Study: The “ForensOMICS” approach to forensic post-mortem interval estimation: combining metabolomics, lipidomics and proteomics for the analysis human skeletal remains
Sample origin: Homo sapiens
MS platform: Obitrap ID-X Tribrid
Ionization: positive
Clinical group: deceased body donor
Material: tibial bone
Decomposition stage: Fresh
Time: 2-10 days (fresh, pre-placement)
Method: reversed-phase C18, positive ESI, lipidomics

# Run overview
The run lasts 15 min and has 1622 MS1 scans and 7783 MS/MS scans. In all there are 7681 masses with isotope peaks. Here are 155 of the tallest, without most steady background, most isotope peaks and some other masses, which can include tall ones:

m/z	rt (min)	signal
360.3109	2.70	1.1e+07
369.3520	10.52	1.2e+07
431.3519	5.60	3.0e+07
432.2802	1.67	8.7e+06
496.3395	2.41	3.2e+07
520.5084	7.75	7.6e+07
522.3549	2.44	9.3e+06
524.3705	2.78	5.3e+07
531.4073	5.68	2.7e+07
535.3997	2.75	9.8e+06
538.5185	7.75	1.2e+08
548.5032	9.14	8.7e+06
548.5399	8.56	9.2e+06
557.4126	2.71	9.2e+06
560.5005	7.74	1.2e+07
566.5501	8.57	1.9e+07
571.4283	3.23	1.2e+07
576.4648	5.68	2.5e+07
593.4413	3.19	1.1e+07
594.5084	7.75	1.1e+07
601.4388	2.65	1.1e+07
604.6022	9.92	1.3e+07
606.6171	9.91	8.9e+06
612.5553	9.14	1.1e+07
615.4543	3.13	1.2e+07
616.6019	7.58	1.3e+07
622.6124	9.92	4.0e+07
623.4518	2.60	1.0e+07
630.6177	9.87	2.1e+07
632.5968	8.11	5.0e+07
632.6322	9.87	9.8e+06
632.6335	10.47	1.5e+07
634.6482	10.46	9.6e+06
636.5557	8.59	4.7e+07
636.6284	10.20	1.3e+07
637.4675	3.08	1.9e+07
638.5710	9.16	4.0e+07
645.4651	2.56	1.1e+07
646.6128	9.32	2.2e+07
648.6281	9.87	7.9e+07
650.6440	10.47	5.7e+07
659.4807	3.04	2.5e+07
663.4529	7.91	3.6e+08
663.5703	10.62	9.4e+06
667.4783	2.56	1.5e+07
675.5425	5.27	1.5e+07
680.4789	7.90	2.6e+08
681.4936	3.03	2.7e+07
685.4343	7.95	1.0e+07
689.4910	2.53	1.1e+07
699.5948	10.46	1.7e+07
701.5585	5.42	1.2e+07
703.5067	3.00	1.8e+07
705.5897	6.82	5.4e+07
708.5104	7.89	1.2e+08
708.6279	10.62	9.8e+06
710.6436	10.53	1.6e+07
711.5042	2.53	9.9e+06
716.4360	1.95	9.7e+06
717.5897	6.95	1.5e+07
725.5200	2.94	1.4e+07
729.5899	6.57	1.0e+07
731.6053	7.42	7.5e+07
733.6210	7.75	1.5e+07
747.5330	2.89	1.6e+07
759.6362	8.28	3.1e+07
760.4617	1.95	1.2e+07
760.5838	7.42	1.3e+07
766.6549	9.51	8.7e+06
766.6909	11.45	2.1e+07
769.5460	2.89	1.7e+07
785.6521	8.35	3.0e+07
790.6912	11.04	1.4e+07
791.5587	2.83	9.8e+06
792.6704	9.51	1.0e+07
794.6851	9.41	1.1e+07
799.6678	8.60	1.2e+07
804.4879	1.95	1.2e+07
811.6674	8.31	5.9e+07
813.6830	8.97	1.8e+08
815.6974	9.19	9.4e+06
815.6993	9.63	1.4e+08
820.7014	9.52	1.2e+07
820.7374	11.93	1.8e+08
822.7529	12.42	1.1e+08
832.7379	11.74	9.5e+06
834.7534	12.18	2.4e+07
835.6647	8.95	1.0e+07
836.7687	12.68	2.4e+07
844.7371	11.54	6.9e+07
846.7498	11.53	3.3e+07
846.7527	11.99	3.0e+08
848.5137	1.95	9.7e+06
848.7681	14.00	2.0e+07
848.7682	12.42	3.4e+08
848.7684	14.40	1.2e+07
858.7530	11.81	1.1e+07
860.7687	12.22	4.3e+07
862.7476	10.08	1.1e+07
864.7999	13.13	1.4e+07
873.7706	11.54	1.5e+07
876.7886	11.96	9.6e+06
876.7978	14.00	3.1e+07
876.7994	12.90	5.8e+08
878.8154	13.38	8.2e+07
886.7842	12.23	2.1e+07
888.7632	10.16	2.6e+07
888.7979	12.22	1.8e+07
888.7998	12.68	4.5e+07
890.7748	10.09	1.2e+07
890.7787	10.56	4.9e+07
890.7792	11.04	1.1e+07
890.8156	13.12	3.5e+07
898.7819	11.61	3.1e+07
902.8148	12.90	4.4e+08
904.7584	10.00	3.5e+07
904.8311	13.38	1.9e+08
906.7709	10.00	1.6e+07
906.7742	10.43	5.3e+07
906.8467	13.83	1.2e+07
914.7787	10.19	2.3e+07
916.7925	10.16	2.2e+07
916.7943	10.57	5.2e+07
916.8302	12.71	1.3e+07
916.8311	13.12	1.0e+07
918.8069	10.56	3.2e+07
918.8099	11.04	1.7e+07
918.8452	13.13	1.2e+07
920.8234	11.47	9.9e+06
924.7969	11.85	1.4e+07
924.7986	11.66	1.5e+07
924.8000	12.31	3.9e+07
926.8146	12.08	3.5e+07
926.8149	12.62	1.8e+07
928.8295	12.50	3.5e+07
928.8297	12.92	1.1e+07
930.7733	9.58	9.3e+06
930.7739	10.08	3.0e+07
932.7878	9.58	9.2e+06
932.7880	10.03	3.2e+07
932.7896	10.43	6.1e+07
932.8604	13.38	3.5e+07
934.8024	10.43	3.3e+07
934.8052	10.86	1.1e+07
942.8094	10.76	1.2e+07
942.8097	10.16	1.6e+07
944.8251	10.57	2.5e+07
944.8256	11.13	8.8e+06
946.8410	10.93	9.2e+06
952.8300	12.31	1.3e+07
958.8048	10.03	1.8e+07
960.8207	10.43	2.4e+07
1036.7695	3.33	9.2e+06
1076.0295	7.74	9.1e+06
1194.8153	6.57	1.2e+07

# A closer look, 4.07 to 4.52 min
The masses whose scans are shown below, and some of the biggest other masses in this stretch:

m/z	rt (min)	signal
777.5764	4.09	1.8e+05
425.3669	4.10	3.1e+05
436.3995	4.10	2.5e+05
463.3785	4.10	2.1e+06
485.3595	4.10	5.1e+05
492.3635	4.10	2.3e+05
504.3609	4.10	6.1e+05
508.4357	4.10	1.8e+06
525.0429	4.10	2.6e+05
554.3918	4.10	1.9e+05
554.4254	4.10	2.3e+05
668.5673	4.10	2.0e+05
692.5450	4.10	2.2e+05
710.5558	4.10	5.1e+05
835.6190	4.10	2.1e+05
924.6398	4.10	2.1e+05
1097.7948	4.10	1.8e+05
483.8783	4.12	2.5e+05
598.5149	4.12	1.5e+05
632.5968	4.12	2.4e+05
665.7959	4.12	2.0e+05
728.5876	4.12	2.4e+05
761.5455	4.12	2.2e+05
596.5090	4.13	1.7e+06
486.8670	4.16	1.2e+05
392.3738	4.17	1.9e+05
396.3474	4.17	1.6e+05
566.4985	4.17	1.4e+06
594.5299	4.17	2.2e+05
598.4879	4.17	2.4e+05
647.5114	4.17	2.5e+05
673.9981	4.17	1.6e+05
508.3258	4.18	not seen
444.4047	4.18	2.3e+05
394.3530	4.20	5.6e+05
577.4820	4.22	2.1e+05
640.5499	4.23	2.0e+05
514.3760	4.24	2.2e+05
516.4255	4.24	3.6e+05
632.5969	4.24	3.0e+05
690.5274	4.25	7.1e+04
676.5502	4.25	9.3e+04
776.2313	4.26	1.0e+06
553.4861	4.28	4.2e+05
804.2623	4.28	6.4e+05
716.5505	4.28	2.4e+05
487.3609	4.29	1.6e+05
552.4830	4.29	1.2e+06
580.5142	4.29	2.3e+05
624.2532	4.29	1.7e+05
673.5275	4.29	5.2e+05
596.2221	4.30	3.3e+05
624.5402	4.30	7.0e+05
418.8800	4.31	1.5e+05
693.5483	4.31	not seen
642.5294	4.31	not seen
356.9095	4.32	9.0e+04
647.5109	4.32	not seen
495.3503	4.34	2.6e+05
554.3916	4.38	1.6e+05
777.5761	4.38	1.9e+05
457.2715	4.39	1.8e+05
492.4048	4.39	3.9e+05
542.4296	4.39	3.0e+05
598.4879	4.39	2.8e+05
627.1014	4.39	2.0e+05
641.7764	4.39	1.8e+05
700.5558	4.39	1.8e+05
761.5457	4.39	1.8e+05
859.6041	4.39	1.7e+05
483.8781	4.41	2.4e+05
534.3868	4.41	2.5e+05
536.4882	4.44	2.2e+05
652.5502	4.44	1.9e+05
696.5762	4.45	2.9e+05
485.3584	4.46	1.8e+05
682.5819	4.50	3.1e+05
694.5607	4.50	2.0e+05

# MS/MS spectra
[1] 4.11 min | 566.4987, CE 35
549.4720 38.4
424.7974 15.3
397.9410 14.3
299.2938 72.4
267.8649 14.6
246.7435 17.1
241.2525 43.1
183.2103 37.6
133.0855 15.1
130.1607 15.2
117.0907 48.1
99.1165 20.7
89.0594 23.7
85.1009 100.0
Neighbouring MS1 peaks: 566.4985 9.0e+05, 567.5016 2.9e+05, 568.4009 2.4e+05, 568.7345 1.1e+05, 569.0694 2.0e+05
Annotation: Ion C31H68NO7+, likely [M+NH4]+ of C31H64O7; structure open. Estimated probability 0.93. Likely class: Organooxygen compounds.
Candidates for C31H64O7 [M+NH4]+, with the chance of each: CCCCCCCCCCCCCOCC(C)OCC(C)OCC(C)OCC(C)OCC(C)OCC(C)O (in silico) 18%; something else 82%
Annotated peaks: 549.4720: C31H65O7+ loss of NH3; 299.2938: C19H39O2+; 241.2525: C16H33O+; 183.2103: C13H27+; 117.0907: C6H13O2+; 99.1165: C7H15+; 85.1009: C6H13+

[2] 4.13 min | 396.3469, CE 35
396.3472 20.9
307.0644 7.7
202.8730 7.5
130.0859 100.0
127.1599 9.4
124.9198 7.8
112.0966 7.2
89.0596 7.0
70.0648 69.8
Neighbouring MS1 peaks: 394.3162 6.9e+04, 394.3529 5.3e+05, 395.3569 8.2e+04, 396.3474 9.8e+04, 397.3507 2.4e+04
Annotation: Best ion formula, uncertain: C24H46NO3+. Estimated probability 0.74.
Annotated peaks: 396.3472: C24H46NO3+ (precursor); 130.0859: C6H12NO2+; 70.0648: C4H8N+

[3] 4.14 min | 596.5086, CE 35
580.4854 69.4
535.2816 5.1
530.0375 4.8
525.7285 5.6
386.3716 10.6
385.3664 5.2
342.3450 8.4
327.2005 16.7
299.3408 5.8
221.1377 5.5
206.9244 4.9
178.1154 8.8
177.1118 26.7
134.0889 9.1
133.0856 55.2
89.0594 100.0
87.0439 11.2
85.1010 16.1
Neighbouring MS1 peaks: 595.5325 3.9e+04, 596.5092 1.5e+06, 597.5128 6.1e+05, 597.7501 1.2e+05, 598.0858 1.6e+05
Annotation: [M+NH4]+ of C32H66O8; a weak lead is CCCCCCCCCCCCCCCCCCOCCOCCOCCOCCOCCOCCOCCO or something close to it. Estimated probability 0.51. Likely class: Organooxygen compounds.
Candidates for C32H66O8 [M+NH4]+, with the chance of each: CCCCCCCCCCCCCCCCCCOCCOCCOCCOCCOCCOCCOCCO 32%; something else 68%
Annotated peaks: 327.2005: C14H31O8+; 87.0439: C4H7O2+; 85.1010: C6H13+

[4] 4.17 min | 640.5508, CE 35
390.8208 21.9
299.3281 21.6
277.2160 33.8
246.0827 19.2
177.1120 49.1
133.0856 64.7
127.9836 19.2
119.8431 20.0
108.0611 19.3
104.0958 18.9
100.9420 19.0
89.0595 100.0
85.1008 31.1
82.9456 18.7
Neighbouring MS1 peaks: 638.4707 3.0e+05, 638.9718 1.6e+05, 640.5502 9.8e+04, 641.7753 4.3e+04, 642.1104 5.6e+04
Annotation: Best ion formula, uncertain: C38H74NO6+. Estimated probability 0.56.
Annotated peaks: 277.2160: C18H29O2+; 85.1008: C6H13+

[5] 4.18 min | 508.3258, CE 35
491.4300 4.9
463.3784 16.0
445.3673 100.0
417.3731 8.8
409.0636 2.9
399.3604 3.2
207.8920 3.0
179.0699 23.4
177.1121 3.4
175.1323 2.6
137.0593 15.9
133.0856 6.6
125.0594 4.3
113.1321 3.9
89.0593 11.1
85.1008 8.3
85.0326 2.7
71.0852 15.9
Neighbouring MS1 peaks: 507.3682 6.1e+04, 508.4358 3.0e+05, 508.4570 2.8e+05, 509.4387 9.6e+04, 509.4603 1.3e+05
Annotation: Fragments with one fitting formula: 89.0593 C4H9O2+, 85.1008 C6H13+, 71.0852 C5H11+.

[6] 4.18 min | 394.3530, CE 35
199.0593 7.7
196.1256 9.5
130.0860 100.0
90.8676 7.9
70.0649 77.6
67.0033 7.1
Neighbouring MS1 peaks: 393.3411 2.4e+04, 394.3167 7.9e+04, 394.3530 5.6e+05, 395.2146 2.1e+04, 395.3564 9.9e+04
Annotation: Fragments with one fitting formula: 130.0860 C6H12NO2+, 70.0649 C4H8N+.

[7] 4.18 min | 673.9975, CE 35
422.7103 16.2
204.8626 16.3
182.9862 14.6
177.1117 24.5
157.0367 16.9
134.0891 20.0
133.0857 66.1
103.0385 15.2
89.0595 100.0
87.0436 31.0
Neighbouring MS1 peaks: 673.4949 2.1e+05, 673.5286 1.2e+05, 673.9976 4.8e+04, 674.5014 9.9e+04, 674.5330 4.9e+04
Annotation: Fragments with one fitting formula: 103.0385 C4H7O3+, 89.0595 C4H9O2+, 87.0436 C4H7O2+. The spectrum may be mixed.

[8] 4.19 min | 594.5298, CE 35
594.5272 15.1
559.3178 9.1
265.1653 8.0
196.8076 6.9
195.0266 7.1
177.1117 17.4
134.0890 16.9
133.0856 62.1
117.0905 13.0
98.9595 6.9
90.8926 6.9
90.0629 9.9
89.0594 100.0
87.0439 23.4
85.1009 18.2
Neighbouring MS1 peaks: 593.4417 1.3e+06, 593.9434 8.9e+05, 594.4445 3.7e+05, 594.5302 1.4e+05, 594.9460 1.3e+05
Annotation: Ion C33H72NO7+, likely [M+NH4]+ of C33H68O7; structure open. Estimated probability 0.89. Likely class: Organooxygen compounds. The spectrum may be mixed.
Candidates for C33H68O7 [M+NH4]+, with the chance of each: CCCCCCCCCCCCCCCCCCCCCOCCOCCOCCOCCOCCOCCO (in silico) 20%; something else 80%
Annotated peaks: 594.5272: C33H72NO7+ (precursor); 117.0905: C6H13O2+; 87.0439: C4H7O2+; 85.1009: C6H13+

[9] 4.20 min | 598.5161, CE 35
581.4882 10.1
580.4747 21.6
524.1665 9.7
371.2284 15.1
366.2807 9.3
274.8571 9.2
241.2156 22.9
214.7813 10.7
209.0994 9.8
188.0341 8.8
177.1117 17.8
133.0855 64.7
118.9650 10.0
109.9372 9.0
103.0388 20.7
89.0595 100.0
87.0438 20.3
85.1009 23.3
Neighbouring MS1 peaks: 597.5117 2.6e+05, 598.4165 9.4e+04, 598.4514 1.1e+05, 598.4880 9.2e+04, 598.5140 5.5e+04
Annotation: Best ion formula, uncertain: C32H70NO8+. What was isolated is the M+2 isotope of that ion. Estimated probability 0.79. The spectrum may be mixed.

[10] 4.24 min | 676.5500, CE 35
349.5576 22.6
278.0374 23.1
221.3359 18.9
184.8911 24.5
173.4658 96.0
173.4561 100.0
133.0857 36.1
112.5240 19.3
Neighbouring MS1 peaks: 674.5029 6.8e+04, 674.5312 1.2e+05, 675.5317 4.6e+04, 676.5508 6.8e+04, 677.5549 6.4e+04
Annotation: Best ion formula, uncertain: C41H74NO6+. This scan alone may not settle the call. Much of the strong signal is not assigned to this ion.

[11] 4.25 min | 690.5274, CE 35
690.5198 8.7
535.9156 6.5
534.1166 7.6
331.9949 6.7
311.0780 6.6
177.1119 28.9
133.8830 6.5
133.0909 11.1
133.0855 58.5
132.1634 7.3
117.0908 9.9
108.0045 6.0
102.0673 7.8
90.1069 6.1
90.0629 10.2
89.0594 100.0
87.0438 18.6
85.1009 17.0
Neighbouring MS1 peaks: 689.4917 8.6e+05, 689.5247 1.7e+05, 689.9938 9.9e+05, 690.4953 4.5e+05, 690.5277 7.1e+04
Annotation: Composition C39H73NNaO7+; not identified further. This ion alone may not settle the call. Estimated probability 0.91.
Annotated peaks: 690.5198: C39H73NNaO7+ (precursor); 117.0908: C6H13O2+; 108.0045: C3H3NNaO2+; 87.0438: C4H7O2+; 85.1009: C6H13+

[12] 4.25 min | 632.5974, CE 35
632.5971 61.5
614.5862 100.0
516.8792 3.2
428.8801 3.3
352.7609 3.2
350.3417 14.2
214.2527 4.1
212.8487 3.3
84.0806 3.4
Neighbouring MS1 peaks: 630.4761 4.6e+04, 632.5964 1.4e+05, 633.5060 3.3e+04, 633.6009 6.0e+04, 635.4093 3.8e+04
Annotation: Composition C41H78NO3+; not identified further. Estimated probability 0.96.
Annotated peaks: 632.5971: C41H78NO3+ (precursor); 614.5862: C41H76NO2+ loss of H2O; 350.3417: C23H44NO+; 214.2527: C14H32N+

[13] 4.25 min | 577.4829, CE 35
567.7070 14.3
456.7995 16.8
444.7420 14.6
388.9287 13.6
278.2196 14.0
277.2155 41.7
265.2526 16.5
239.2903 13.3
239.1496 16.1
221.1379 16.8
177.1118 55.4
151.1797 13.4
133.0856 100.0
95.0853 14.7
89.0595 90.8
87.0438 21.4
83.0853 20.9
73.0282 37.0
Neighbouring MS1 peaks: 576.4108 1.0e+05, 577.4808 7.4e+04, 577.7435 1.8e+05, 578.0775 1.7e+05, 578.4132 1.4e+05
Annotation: Fragments with one fitting formula: 95.0853 C7H11+, 89.0595 C4H9O2+, 87.0438 C4H7O2+, 83.0853 C6H11+, 73.0282 C3H5O2+. The spectrum may be mixed.

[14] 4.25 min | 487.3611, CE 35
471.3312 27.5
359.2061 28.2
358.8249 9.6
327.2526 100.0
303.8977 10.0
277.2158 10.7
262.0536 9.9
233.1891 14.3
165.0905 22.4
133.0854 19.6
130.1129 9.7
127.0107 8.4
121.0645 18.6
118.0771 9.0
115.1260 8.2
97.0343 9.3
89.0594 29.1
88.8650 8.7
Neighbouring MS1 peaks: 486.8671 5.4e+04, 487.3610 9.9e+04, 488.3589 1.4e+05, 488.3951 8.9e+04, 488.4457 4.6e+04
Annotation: Fragments with one fitting formula: 121.0645 C8H9O+, 89.0594 C4H9O2+.

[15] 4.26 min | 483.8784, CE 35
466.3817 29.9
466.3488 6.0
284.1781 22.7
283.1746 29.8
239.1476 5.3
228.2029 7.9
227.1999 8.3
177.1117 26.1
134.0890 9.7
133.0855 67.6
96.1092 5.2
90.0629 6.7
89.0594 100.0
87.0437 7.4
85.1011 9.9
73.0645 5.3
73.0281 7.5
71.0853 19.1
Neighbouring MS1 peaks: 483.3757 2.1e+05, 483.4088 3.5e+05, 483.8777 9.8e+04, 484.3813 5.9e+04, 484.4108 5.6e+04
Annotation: Fragments with one fitting formula: 89.0594 C4H9O2+, 87.0437 C4H7O2+, 85.1011 C6H13+, 73.0645 C4H9O+, 73.0281 C3H5O2+, 71.0853 C5H11+. The spectrum may be mixed.

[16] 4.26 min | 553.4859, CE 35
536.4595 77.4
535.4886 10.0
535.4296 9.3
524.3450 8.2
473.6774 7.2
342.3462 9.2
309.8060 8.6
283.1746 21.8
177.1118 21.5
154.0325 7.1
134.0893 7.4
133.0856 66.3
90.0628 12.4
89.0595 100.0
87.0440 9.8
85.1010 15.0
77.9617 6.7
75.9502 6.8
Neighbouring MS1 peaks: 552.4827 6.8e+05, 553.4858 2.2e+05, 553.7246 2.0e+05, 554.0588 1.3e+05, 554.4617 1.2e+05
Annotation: [M+NH4]+ of C30H62O7; a weak lead is CCCCCCCCCCCCCCCCCCOCCOCCOCCOCCOCCOCCO or something close to it. Estimated probability 0.65. Likely class: Organooxygen compounds. What was isolated is the M+1 isotope of that ion. The spectrum may be mixed.

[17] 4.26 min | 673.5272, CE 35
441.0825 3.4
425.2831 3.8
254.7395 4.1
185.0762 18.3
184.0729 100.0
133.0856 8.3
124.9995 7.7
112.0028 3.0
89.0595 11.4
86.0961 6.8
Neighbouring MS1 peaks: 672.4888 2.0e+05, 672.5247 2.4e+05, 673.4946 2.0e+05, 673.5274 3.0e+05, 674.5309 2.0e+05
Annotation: Level 3: SM 32:2;O2 | C37H73N2O6P | [M+H]+. Only the total of carbons and double bonds is known.
Annotated peaks: 184.0729: C5H15NO4P+; 124.9995: C2H6O4P+; 86.0961: C5H12N+

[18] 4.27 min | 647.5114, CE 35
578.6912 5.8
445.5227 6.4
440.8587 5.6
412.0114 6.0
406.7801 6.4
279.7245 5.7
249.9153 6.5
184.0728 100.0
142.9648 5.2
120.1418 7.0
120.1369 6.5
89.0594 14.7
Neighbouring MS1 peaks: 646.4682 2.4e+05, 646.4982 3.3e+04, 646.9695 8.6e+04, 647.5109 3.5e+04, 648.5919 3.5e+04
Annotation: [M+H]+ of SM 30:1;O2, C35H71N2O6P. Estimated probability 1.00.
Annotated peaks: 184.0728: C5H15NO4P+

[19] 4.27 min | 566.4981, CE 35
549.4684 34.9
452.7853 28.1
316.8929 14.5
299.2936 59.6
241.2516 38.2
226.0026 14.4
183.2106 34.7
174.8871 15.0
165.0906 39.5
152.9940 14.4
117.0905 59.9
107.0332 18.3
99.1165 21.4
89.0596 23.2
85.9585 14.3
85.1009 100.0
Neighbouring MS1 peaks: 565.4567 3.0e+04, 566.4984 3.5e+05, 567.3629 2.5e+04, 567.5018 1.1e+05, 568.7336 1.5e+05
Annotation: Ion C31H68NO7+, likely [M+NH4]+ of C31H64O7; structure open. Estimated probability 0.91. Likely class: Organooxygen compounds.
Candidates for C31H64O7 [M+NH4]+, with the chance of each: CCCCCCCCCCCCCOCC(C)OCC(C)OCC(C)OCC(C)OCC(C)OCC(C)O (in silico) 18%; something else 82%
Annotated peaks: 299.2936: C19H39O2+; 241.2516: C16H33O+; 183.2106: C13H27+; 165.0906: C10H13O2+; 117.0905: C6H13O2+; 107.0332: C3H7O4+; 99.1165: C7H15+; 85.1009: C6H13+

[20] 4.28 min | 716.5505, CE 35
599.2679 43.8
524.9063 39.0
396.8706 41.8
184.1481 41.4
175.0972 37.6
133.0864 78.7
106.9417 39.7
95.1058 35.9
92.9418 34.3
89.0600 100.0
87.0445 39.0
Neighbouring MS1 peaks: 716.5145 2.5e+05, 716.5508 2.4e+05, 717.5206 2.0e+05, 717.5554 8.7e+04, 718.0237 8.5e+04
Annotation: Ion C36H78NO12+, likely [M+NH4]+ of C36H74O12; structure open. Much of the strong signal is not assigned to this ion. The spectrum may be mixed.

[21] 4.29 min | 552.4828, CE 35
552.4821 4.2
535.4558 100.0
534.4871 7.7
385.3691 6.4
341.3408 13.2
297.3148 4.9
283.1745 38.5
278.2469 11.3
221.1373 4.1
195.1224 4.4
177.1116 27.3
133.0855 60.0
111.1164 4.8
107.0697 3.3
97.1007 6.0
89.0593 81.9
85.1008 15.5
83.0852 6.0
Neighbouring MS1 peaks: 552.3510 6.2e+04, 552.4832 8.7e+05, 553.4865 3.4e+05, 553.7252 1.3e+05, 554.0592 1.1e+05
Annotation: [M+NH4]+ of C30H62O7; a weak lead is CCCCCCCCCCCCCCCCCCOCCOCCOCCOCCOCCOCCO or something close to it. Estimated probability 0.69. Likely class: Organooxygen compounds.
Annotated peaks: 552.4821: C30H66NO7+ (precursor); 535.4558: C30H63O7+ loss of NH3; 297.3148: C20H41O+; 283.1745: C12H27O7+; 278.2469: C18H32NO+; 195.1224: C8H19O5+; 111.1164: C8H15+; 97.1007: C7H13+; 85.1008: C6H13+; 83.0852: C6H11+

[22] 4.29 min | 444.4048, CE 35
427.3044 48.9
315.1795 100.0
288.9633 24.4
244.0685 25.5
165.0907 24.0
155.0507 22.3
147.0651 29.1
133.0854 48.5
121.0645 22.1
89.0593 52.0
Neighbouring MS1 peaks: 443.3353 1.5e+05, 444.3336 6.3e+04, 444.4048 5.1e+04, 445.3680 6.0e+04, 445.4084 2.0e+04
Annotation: Best ion formula, uncertain: C26H54NO4+. This spectrum alone may not be enough to confirm it. The spectrum may be mixed.

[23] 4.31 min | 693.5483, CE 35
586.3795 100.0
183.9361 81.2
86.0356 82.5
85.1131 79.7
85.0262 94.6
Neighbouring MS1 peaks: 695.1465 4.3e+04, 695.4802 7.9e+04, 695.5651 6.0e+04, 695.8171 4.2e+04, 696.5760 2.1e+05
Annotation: Best ion formula, uncertain: C39H73N4O6+. This scan alone may not settle the call.

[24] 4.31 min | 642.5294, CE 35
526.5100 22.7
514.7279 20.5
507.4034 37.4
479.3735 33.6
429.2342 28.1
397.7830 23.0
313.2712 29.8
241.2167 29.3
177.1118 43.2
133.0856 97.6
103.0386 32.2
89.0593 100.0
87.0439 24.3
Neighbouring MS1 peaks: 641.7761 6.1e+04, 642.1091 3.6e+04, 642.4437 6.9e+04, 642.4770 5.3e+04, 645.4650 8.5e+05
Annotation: Best ion formula, uncertain: C37H72NO7+. Estimated probability 0.56.
Annotated peaks: 103.0386: C4H7O3+; 87.0439: C4H7O2+

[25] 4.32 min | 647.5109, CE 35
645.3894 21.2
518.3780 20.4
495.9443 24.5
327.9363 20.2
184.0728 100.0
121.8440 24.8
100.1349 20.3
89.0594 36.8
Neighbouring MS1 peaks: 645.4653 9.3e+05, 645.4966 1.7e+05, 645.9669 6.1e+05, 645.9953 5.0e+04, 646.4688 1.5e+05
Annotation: SM 30:1;O2, C35H71N2O6P, [M+H]+; sphingomyelin by its class-specific fragments. Only the total of carbons and double bonds is known.
Annotated peaks: 184.0728: C5H15NO4P+

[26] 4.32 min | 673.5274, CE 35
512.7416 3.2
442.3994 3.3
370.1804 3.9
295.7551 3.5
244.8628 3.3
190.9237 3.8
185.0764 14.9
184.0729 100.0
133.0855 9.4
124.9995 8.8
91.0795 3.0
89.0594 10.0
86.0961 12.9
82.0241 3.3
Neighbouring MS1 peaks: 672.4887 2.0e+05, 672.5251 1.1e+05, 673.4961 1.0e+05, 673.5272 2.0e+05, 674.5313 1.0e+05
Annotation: Lipid: SM 32:2;O2 (C37H73N2O6P, [M+H]+). Sum composition; the individual chains are not resolved.
Annotated peaks: 184.0729: C5H15NO4P+; 124.9995: C2H6O4P+; 86.0961: C5H12N+

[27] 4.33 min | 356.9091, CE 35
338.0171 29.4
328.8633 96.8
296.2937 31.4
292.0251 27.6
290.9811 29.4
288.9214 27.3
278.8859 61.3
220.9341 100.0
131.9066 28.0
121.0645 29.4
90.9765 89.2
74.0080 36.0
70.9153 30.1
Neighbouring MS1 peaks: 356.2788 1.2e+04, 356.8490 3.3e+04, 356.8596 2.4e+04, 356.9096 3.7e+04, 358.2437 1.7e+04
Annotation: Likely inorganic or metal-containing ion. Estimated probability 0.65. The spectrum may be mixed.

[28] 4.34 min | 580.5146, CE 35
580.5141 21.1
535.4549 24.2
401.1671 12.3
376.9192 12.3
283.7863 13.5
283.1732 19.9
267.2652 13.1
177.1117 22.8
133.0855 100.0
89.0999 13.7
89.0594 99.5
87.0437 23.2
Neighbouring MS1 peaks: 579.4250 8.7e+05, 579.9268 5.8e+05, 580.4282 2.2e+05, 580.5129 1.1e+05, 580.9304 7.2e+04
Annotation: Ion C32H70NO7+, likely [M+NH4]+ of C32H66O7; structure open. Estimated probability 0.81. The spectrum may be mixed.
Candidates for C32H66O7 [M+NH4]+, with the chance of each: CCCCCCCCCCCCCCCCCCCCOCCOCCOCCOCCOCCOCCO (in silico) 16%; CCCCCCCCCCCCCCCCCCOCCOCCOCCOCCOCCOCCOCC 3%; something else 81%
Annotated peaks: 580.5141: C32H70NO7+ (precursor); 535.4549: C30H63O7+ loss of C2H7N; 283.1732: C12H27O7+; 87.0437: C4H7O2+

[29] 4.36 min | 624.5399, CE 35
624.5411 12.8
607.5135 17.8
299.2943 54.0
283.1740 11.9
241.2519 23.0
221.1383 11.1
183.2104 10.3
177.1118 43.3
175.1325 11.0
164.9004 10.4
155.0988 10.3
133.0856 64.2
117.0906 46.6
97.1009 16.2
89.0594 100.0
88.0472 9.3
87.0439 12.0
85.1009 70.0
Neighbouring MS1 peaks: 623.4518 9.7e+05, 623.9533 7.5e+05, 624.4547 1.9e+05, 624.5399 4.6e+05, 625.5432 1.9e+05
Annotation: Ion C34H74NO8+, likely [M+NH4]+ of C34H70O8; structure open. Estimated probability 0.87. Likely class: Organooxygen compounds. The spectrum may be mixed.
Annotated peaks: 624.5411: C34H74NO8+ (precursor); 607.5135: C34H71O8+ loss of NH3; 299.2943: C19H39O2+; 283.1740: C12H27O7+; 241.2519: C16H33O+; 183.2104: C13H27+; 175.1325: C9H19O3+; 117.0906: C6H13O2+; 97.1009: C7H13+; 87.0439: C4H7O2+; 85.1009: C6H13+

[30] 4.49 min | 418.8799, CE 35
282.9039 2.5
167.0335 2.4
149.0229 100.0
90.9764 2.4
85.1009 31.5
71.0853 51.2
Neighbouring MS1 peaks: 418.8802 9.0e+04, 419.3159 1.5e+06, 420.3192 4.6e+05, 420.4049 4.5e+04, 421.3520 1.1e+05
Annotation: Fragments with one fitting formula: 85.1009 C6H13+, 71.0853 C5H11+. The spectrum may be mixed.

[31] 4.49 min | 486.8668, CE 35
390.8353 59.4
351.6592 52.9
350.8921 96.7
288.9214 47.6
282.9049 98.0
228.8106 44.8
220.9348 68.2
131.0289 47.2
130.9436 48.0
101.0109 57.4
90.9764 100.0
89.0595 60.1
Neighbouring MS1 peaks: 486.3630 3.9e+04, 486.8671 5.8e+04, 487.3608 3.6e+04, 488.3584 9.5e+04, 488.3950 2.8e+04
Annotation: Likely inorganic or metal-containing ion. Estimated probability 0.65. The spectrum may be mixed.

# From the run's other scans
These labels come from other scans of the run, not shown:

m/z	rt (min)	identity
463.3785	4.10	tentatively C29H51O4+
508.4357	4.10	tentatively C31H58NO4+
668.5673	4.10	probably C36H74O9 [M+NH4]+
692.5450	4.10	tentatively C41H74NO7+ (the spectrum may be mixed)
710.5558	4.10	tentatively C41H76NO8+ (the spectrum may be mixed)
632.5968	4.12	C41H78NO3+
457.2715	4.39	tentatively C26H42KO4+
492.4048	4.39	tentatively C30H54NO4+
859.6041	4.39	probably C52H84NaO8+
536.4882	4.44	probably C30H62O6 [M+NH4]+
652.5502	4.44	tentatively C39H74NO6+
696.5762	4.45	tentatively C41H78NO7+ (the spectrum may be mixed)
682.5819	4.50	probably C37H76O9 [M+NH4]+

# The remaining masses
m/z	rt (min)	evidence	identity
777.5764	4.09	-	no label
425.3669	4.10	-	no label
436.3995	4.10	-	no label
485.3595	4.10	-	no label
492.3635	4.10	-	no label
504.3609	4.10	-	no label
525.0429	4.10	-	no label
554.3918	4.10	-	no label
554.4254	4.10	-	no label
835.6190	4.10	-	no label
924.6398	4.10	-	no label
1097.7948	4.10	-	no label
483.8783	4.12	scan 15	no label
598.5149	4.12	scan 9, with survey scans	probably an isotope peak of 596.5090
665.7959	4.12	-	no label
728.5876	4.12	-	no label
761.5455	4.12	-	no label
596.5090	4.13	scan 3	tentatively CCCCCCCCCCCCCCCCCCOCCOCCOCCOCCOCCOCCOCCO or an isomer, C32H66O8 [M+NH4]+, usually a lab contaminant
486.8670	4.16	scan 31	probably an inorganic or metal-containing ion
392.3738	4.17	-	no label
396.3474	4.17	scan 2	tentatively C24H46NO3+
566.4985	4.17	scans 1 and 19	probably C31H64O7 [M+NH4]+
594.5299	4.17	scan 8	probably C33H68O7 [M+NH4]+ (the spectrum may be mixed)
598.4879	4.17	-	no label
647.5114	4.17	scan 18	SM 30:1;O2, C35H71N2O6P [M+H]+
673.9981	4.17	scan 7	no label
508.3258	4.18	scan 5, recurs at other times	no label (perhaps background, or a peak's tail)
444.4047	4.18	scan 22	tentatively C26H54NO4+ (the spectrum may be mixed)
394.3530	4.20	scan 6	no label
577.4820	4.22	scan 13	no label
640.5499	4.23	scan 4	tentatively C38H74NO6+
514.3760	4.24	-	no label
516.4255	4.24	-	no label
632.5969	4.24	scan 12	C41H78NO3+
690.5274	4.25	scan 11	probably C39H73NNaO7+
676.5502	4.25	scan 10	tentatively C41H74NO6+ (the spectrum may be mixed)
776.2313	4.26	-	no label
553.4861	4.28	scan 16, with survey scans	probably an isotope peak of 552.4830
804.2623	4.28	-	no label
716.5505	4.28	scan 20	probably C36H74O12 [M+NH4]+ (the spectrum may be mixed)
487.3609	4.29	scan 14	no label
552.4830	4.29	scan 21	tentatively CCCCCCCCCCCCCCCCCCOCCOCCOCCOCCOCCOCCO or an isomer, C30H62O7 [M+NH4]+, usually a lab contaminant
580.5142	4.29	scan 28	probably C32H66O7 [M+NH4]+ (the spectrum may be mixed)
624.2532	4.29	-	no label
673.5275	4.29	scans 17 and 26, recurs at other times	SM 32:2;O2, C37H73N2O6P [M+H]+ (perhaps background, or a peak's tail)
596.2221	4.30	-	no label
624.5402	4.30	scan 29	probably C34H70O8 [M+NH4]+ (the spectrum may be mixed)
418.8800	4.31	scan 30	no label
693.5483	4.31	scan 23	tentatively C39H73N4O6+ (not in the survey scan, so doubtful)
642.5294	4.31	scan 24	tentatively C37H72NO7+ (not in the survey scan, so doubtful)
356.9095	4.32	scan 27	probably an inorganic or metal-containing ion
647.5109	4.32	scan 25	SM 30:1;O2, C35H71N2O6P [M+H]+ (not in the survey scan, so doubtful)
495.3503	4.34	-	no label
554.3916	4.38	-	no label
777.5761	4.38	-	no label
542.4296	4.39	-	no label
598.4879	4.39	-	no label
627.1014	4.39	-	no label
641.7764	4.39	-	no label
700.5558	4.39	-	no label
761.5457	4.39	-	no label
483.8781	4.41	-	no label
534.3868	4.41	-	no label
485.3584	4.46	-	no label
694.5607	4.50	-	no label